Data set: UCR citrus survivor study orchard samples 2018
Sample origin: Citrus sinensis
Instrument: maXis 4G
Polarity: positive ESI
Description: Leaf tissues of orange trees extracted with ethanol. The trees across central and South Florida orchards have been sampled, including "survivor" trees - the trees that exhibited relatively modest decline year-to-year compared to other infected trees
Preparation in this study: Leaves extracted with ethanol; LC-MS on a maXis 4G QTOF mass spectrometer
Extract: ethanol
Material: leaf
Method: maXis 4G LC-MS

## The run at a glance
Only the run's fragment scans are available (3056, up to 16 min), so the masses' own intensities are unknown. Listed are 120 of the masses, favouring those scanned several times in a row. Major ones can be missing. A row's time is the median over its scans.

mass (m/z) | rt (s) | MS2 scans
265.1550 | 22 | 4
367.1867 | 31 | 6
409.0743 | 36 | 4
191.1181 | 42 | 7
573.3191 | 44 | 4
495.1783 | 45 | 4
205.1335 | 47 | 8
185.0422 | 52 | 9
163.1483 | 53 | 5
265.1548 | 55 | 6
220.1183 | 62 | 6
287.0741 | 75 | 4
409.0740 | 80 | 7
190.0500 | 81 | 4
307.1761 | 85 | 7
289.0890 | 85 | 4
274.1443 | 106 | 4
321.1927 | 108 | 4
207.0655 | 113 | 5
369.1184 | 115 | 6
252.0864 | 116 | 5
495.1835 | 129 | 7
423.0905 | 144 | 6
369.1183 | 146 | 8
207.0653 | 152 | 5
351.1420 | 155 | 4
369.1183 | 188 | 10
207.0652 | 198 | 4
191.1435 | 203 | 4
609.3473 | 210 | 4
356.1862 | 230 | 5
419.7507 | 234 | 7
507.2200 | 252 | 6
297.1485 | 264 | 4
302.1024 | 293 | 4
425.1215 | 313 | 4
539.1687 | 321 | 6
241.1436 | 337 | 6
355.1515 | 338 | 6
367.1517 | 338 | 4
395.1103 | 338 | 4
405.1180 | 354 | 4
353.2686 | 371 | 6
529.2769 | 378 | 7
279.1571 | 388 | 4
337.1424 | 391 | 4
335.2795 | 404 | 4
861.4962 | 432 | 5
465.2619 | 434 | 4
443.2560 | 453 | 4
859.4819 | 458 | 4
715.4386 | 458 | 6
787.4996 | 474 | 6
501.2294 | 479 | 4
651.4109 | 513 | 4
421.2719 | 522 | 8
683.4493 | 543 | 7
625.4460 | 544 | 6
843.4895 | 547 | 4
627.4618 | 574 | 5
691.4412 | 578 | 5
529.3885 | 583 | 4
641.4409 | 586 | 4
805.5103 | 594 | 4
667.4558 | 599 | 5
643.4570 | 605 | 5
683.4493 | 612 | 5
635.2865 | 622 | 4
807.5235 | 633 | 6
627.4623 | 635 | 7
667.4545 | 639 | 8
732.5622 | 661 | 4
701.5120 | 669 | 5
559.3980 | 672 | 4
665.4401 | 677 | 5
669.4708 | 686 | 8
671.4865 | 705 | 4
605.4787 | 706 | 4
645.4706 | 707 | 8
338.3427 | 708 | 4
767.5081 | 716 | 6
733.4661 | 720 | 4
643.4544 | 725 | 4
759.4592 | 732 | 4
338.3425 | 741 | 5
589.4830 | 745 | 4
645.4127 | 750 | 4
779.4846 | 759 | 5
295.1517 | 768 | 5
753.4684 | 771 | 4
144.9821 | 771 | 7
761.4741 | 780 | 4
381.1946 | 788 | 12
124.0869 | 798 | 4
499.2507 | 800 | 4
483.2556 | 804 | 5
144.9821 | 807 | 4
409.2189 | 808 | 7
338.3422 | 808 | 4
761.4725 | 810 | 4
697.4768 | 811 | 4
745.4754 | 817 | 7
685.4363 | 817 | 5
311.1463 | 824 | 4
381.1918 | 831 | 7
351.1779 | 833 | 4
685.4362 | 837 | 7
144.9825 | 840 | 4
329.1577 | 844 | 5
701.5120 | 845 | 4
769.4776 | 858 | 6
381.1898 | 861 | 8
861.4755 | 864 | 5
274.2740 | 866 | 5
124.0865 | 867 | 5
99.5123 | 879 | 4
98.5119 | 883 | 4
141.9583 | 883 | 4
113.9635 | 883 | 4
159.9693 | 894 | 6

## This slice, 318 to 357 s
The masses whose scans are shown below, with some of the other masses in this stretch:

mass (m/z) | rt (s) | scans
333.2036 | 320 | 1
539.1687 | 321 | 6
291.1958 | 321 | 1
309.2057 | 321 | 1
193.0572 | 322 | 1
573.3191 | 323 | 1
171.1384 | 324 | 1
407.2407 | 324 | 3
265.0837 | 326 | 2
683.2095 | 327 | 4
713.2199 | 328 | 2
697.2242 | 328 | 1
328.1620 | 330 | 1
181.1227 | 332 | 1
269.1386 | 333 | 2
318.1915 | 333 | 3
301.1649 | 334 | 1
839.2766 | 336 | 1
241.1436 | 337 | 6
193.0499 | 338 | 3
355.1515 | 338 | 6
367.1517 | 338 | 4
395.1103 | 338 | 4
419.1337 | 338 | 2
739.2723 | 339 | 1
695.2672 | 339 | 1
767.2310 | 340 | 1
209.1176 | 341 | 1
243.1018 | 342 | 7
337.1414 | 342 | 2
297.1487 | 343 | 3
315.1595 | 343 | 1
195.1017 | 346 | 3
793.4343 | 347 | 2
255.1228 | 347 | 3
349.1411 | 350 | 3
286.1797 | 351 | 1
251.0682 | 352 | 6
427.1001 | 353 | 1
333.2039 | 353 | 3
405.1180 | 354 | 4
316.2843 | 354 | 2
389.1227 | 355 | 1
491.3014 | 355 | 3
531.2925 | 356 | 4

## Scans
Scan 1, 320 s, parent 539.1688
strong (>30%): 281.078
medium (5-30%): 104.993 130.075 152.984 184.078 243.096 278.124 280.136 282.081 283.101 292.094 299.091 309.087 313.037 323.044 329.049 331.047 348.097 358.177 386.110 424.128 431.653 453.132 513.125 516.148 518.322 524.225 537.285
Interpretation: Tentative composition C30H28NaO8+.
Peak formulas, by exact mass: m/z 281.078 C15H14NaO4+ | m/z 299.091 C17H15O5+ | m/z 309.087 C20H14NaO2+

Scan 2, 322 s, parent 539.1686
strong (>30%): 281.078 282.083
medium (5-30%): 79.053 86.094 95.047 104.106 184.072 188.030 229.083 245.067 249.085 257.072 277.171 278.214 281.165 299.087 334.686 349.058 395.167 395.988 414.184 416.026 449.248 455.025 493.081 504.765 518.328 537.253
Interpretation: Tentative composition C30H28NaO8+.
Peak formulas, by exact mass: m/z 95.047 C4H8NaO+ | m/z 229.083 C12H14NaO3+ | m/z 245.067 C10H13O7+ | m/z 281.078 C15H14NaO4+

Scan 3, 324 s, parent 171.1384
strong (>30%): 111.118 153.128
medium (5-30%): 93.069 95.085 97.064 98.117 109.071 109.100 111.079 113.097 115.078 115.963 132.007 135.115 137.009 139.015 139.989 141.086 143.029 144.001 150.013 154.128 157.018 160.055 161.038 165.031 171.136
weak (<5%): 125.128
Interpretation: C10H19O2+; most likely C10H18O2 as [M+H]+. No structure assigned. Likely class: Lactones.
Chance of each structure for C10H18O2 [M+H]+: delta-Decalactone, CCCCCC1CCCC(=O)O1: 23% | gamma-Decalactone, CCCCCCC1CCC(=O)O1: 6% | 4-heptyloxetan-2-one, CCCCCCCC1CC(=O)O1: 4% | none of these: 67%
Peak formulas, by exact mass: m/z 93.069 C7H9+ | m/z 95.085 C7H11+ (loss of C3H8O2) | m/z 97.064 C6H9O+ (loss of C4H10O) | m/z 111.118 C8H15+ (loss of C2H4O2) | m/z 113.097 C7H13O+ (loss of C3H6O) | m/z 153.128 C10H17O+ (loss of H2O) | m/z 171.136 C10H19O2+ (precursor)

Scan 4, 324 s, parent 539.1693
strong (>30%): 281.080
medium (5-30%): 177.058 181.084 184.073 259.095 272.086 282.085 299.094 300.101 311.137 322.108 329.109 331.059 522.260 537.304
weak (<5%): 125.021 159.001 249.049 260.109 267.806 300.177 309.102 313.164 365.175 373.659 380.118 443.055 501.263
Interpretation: Tentative composition C30H28NaO8+.
Peak formulas, by exact mass: m/z 125.021 C4H6NaO3+ | m/z 181.084 C8H14NaO3+ | m/z 281.080 C17H13O4+ | m/z 365.175 C23H25O4+

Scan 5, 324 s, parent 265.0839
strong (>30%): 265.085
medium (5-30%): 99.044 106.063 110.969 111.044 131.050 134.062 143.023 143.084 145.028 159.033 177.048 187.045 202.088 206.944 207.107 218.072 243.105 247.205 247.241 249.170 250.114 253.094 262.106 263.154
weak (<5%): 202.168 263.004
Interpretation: Ion formula C15H14NaO3+; adduct and structure open. This ion alone may not settle the call.

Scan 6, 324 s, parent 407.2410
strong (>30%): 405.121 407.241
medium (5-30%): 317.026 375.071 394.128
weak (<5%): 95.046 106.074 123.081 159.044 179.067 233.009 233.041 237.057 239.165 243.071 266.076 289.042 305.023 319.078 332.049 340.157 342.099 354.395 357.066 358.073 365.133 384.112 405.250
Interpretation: Small ions: 123.081 C8H11O+.

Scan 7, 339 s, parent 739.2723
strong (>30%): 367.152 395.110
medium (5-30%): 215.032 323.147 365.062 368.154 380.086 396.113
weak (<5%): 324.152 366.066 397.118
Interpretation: Ranked ion formulas (unconfirmed): C40H44NaO12+, score 0.15.

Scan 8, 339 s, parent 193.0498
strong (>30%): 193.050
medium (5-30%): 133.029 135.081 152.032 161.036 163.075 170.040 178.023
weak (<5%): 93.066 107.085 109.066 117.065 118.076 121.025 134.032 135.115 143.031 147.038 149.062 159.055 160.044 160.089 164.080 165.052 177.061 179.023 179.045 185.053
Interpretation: C10H9O4+; most likely C10H8O4 as [M+H]+. No structure assigned.

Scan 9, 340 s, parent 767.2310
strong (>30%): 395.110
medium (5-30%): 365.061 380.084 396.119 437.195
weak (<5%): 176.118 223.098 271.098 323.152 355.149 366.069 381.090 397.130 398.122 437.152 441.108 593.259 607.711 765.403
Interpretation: Ion formula C40H40NaO14+; adduct and structure open. Likely class: Flavonoids.
Peak formulas, by exact mass: m/z 355.149 C28H19+

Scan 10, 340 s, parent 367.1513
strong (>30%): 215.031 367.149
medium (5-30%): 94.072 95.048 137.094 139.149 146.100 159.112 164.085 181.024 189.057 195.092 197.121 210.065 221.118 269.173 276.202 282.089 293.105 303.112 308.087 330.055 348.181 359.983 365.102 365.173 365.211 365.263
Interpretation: Tentative composition C20H24NaO5+.

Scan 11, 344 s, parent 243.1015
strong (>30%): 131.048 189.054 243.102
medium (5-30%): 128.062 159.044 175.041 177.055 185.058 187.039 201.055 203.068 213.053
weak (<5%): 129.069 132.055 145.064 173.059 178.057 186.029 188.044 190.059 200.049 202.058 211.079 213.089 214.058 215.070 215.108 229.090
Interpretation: Ion formula C15H15O3+; adduct and structure open. This scan alone may not settle the call.
Peak formulas, by exact mass: m/z 128.062 C10H8+• | m/z 145.064 C10H9O+ (loss of C5H6O2) | m/z 159.044 C10H7O2+ (loss of C5H8O) | m/z 173.059 C11H9O2+ (loss of C4H6O) | m/z 177.055 C10H9O3+ (loss of C5H6) | m/z 187.039 C11H7O3+ (loss of C4H8) | m/z 189.054 C11H9O3+ (loss of C4H6) | m/z 201.055 C12H9O3+ (loss of C3H6) | m/z 215.070 C13H11O3+ (loss of C2H4) | m/z 243.102 C15H15O3+ (precursor)

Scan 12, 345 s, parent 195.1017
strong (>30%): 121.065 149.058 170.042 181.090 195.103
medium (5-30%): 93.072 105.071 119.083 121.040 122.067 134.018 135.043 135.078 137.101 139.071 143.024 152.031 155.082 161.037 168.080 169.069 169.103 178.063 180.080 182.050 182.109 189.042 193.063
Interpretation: Ion formula C11H15O3+; adduct and structure open. This scan alone may not settle the call. Much of the strong signal is not assigned to this ion.

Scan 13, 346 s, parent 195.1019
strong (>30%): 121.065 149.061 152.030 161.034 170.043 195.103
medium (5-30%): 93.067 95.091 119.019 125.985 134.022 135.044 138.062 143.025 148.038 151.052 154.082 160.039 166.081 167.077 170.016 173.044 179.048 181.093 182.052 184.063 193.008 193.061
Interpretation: Neutral losses: C2H6O to 149.061. Small ions: 121.065 C8H9O+.

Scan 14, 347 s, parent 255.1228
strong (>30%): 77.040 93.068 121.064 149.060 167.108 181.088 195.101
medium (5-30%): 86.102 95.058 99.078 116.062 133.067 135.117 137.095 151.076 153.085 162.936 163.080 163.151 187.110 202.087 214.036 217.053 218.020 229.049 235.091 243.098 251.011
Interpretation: Tentative composition C13H19O5+. Much of the strong signal is not assigned to this ion.

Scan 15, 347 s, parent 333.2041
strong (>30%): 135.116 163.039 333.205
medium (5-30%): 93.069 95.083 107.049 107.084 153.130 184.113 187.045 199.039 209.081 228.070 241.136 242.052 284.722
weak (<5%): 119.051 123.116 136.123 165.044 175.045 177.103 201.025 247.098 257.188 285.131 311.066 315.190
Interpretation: Tentative composition C18H30NaO4+.

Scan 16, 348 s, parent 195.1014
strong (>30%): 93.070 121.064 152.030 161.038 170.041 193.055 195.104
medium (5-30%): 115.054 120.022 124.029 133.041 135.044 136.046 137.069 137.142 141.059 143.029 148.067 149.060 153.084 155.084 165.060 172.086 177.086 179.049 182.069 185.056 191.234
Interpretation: Neutral losses: C2H6O to 149.060. Small ions: 93.070 C7H9+.

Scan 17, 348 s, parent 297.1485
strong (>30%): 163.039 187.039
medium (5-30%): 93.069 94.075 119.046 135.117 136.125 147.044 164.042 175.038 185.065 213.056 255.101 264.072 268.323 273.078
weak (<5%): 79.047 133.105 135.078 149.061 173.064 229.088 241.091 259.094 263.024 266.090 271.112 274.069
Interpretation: Ion formula C19H21O3+; adduct and structure open. Likely class: Coumarins and derivatives.
Chance of each structure for C19H22O4 [M+H-H2O]+: Anisocoumarin h, CC(C)=CC(O)CC(C)=CCOc1ccc2ccc(=O)oc2c1: 20% | 7-(4-hydroxy-3,7-dimethylocta-2,6-dienoxy)chromen-2-one, CC(C)=CCC(O)C(C)=CCOc1ccc2ccc(=O)oc2c1: 6% | C=C(C)C(O)CCC(C)=CCOc1ccc2ccc(=O)oc2c1: 6% | CC(=CCOc1ccc2ccc(=O)oc2c1)CC=CC(C)(C)O: 4% | none of these: 64%
Peak formulas, by exact mass: m/z 135.117 C10H15+ | m/z 147.044 C9H7O2+ | m/z 163.039 C9H7O3+ | m/z 175.038 C10H7O3+ | m/z 187.039 C11H7O3+ | m/z 255.101 C16H15O3+ (loss of C3H6)

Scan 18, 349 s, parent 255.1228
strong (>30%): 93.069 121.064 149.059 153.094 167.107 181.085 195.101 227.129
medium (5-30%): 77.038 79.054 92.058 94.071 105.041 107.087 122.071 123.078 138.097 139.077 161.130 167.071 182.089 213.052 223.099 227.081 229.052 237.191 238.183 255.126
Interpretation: Tentative composition C13H19O5+.
Chance of each structure for C13H18O5 [M+H]+: CCOC(=O)C(=O)C1C(=O)C(OC)=CCC1(C)C: 15% | CCOC(=O)C12CCC=C1OC(C(=O)OC)C2C: 6% | ethyl 4-acetyloxy-8-oxobicyclo[3.2.1]octane-1-carboxylate, CCOC(=O)C12CCC(OC(C)=O)C(CC1)C2=O: 5% | CCCc1cc(C(=O)OC)c(CCC(=O)OC)o1: 4% | none of these: 70%
Peak formulas, by exact mass: m/z 77.038 C6H5+ | m/z 79.054 C6H7+ | m/z 93.069 C7H9+ | m/z 121.064 C8H9O+ | m/z 149.059 C9H9O2+ | m/z 167.071 C9H11O3+ (loss of C4H8O2) | m/z 167.107 C10H15O2+ (loss of C3H4O3) | m/z 181.085 C10H13O3+ (loss of C3H6O2) | m/z 195.101 C11H15O3+ (loss of C2H4O2) | m/z 227.129 C12H19O4+ (loss of CO)

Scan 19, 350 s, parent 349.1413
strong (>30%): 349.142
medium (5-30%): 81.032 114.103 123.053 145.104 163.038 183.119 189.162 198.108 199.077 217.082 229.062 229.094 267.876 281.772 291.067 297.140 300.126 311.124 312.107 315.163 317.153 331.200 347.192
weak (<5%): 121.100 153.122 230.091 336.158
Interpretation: Ion formula C20H22NaO4+; adduct and structure open. This ion alone may not settle the call.

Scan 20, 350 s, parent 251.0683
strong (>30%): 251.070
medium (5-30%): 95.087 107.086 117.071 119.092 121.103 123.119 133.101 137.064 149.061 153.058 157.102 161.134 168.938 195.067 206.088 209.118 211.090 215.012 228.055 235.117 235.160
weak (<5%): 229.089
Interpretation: Small ions: 107.086 C8H11+.

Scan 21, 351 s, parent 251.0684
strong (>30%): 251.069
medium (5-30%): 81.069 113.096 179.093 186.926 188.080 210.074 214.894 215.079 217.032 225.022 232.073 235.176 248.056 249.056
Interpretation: Ion formula C14H12NaO3+; adduct and structure open. This ion alone may not settle the call.

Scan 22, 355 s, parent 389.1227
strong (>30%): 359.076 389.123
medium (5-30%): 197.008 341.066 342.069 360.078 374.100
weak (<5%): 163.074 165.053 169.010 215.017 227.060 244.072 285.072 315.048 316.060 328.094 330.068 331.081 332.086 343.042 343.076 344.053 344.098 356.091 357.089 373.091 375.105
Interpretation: Tentative: 5-Demethylnobiletin (C20H20O8, [M+H]+), COc1ccc(-c2cc(=O)c3c(O)c(OC)c(OC)c(OC)c3o2)cc1OC, or a close isomer. Compound class: Phenylpropanoids and polyketides / Flavonoids.
Peak formulas, by exact mass: m/z 197.008 C8H5O6+ | m/z 215.017 C8H7O7+ | m/z 331.081 C17H15O7+ (loss of C3H6O) | m/z 341.066 C18H13O7+ | m/z 359.076 C18H15O8+ (loss of C2H6) | m/z 373.091 C19H17O8+ (loss of CH4) | m/z 374.100 C19H18O8+• | m/z 389.123 C20H21O8+ (precursor)

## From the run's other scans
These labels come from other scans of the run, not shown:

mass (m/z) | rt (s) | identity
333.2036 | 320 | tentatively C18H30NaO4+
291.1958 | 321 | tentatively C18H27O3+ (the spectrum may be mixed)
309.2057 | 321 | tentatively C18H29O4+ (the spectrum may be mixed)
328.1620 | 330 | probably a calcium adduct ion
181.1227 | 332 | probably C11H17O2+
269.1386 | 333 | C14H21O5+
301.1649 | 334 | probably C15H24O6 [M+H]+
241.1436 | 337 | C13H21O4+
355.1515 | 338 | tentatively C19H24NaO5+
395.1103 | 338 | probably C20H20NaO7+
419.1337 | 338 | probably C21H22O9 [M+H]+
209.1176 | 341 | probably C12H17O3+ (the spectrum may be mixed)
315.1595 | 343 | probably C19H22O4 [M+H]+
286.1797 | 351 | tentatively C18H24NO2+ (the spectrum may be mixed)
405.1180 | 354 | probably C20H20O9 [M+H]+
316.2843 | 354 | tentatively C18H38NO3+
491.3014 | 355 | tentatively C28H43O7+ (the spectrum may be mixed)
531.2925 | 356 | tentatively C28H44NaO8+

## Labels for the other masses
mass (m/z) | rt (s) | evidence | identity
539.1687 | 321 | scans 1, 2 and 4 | tentatively C30H28NaO8+
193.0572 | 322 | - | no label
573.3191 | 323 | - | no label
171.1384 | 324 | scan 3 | probably C10H18O2 [M+H]+
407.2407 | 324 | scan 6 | no label
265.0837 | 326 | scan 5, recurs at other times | probably C15H14NaO3+ (perhaps background, or a peak's tail)
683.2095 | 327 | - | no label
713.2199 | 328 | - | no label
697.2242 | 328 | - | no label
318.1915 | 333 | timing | probably [M+NH4]+ of the molecule that gives 301.1649 (C15H24O6)
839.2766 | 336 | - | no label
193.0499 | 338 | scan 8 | probably C10H8O4 [M+H]+
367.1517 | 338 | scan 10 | tentatively C20H24NaO5+
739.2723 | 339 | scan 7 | no label
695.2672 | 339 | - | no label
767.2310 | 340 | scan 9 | C40H40NaO14+
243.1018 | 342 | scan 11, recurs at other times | probably C15H15O3+ (perhaps background, or a peak's tail)
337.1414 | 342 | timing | probably [M+Na]+ of the molecule that gives 315.1595 (C19H22O4)
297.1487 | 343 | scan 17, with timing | probably [M+H-H2O]+ of the molecule that gives 315.1595 (C19H22O4)
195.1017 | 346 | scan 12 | probably C11H15O3+ (the spectrum may be mixed)
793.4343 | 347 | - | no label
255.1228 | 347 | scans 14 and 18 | tentatively C13H19O5+ (the spectrum may be mixed)
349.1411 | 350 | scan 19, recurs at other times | probably C20H22NaO4+ (perhaps background, or a peak's tail)
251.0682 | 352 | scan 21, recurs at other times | probably C14H12NaO3+ (perhaps background, or a peak's tail)
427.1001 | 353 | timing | probably [M+Na]+ of the molecule that gives 405.1180 (C20H20O9)
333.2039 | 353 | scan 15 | tentatively C18H30NaO4+
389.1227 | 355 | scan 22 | tentatively 5-Demethylnobiletin or an isomer, C20H20O8 [M+H]+

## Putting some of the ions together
- At 334 s, 2 masses probably come from one molecule, C15H24O6: 301.1649 [M+H]+ and 318.1915 [M+NH4]+.
- At 343 s, 3 masses probably come from one molecule, C19H22O4: 315.1595 [M+H]+, 337.1414 [M+Na]+ and 297.1487 [M+H-H2O]+.
- At 354 s, 2 masses probably come from one molecule, C20H20O9: 405.1180 [M+H]+ and 427.1001 [M+Na]+.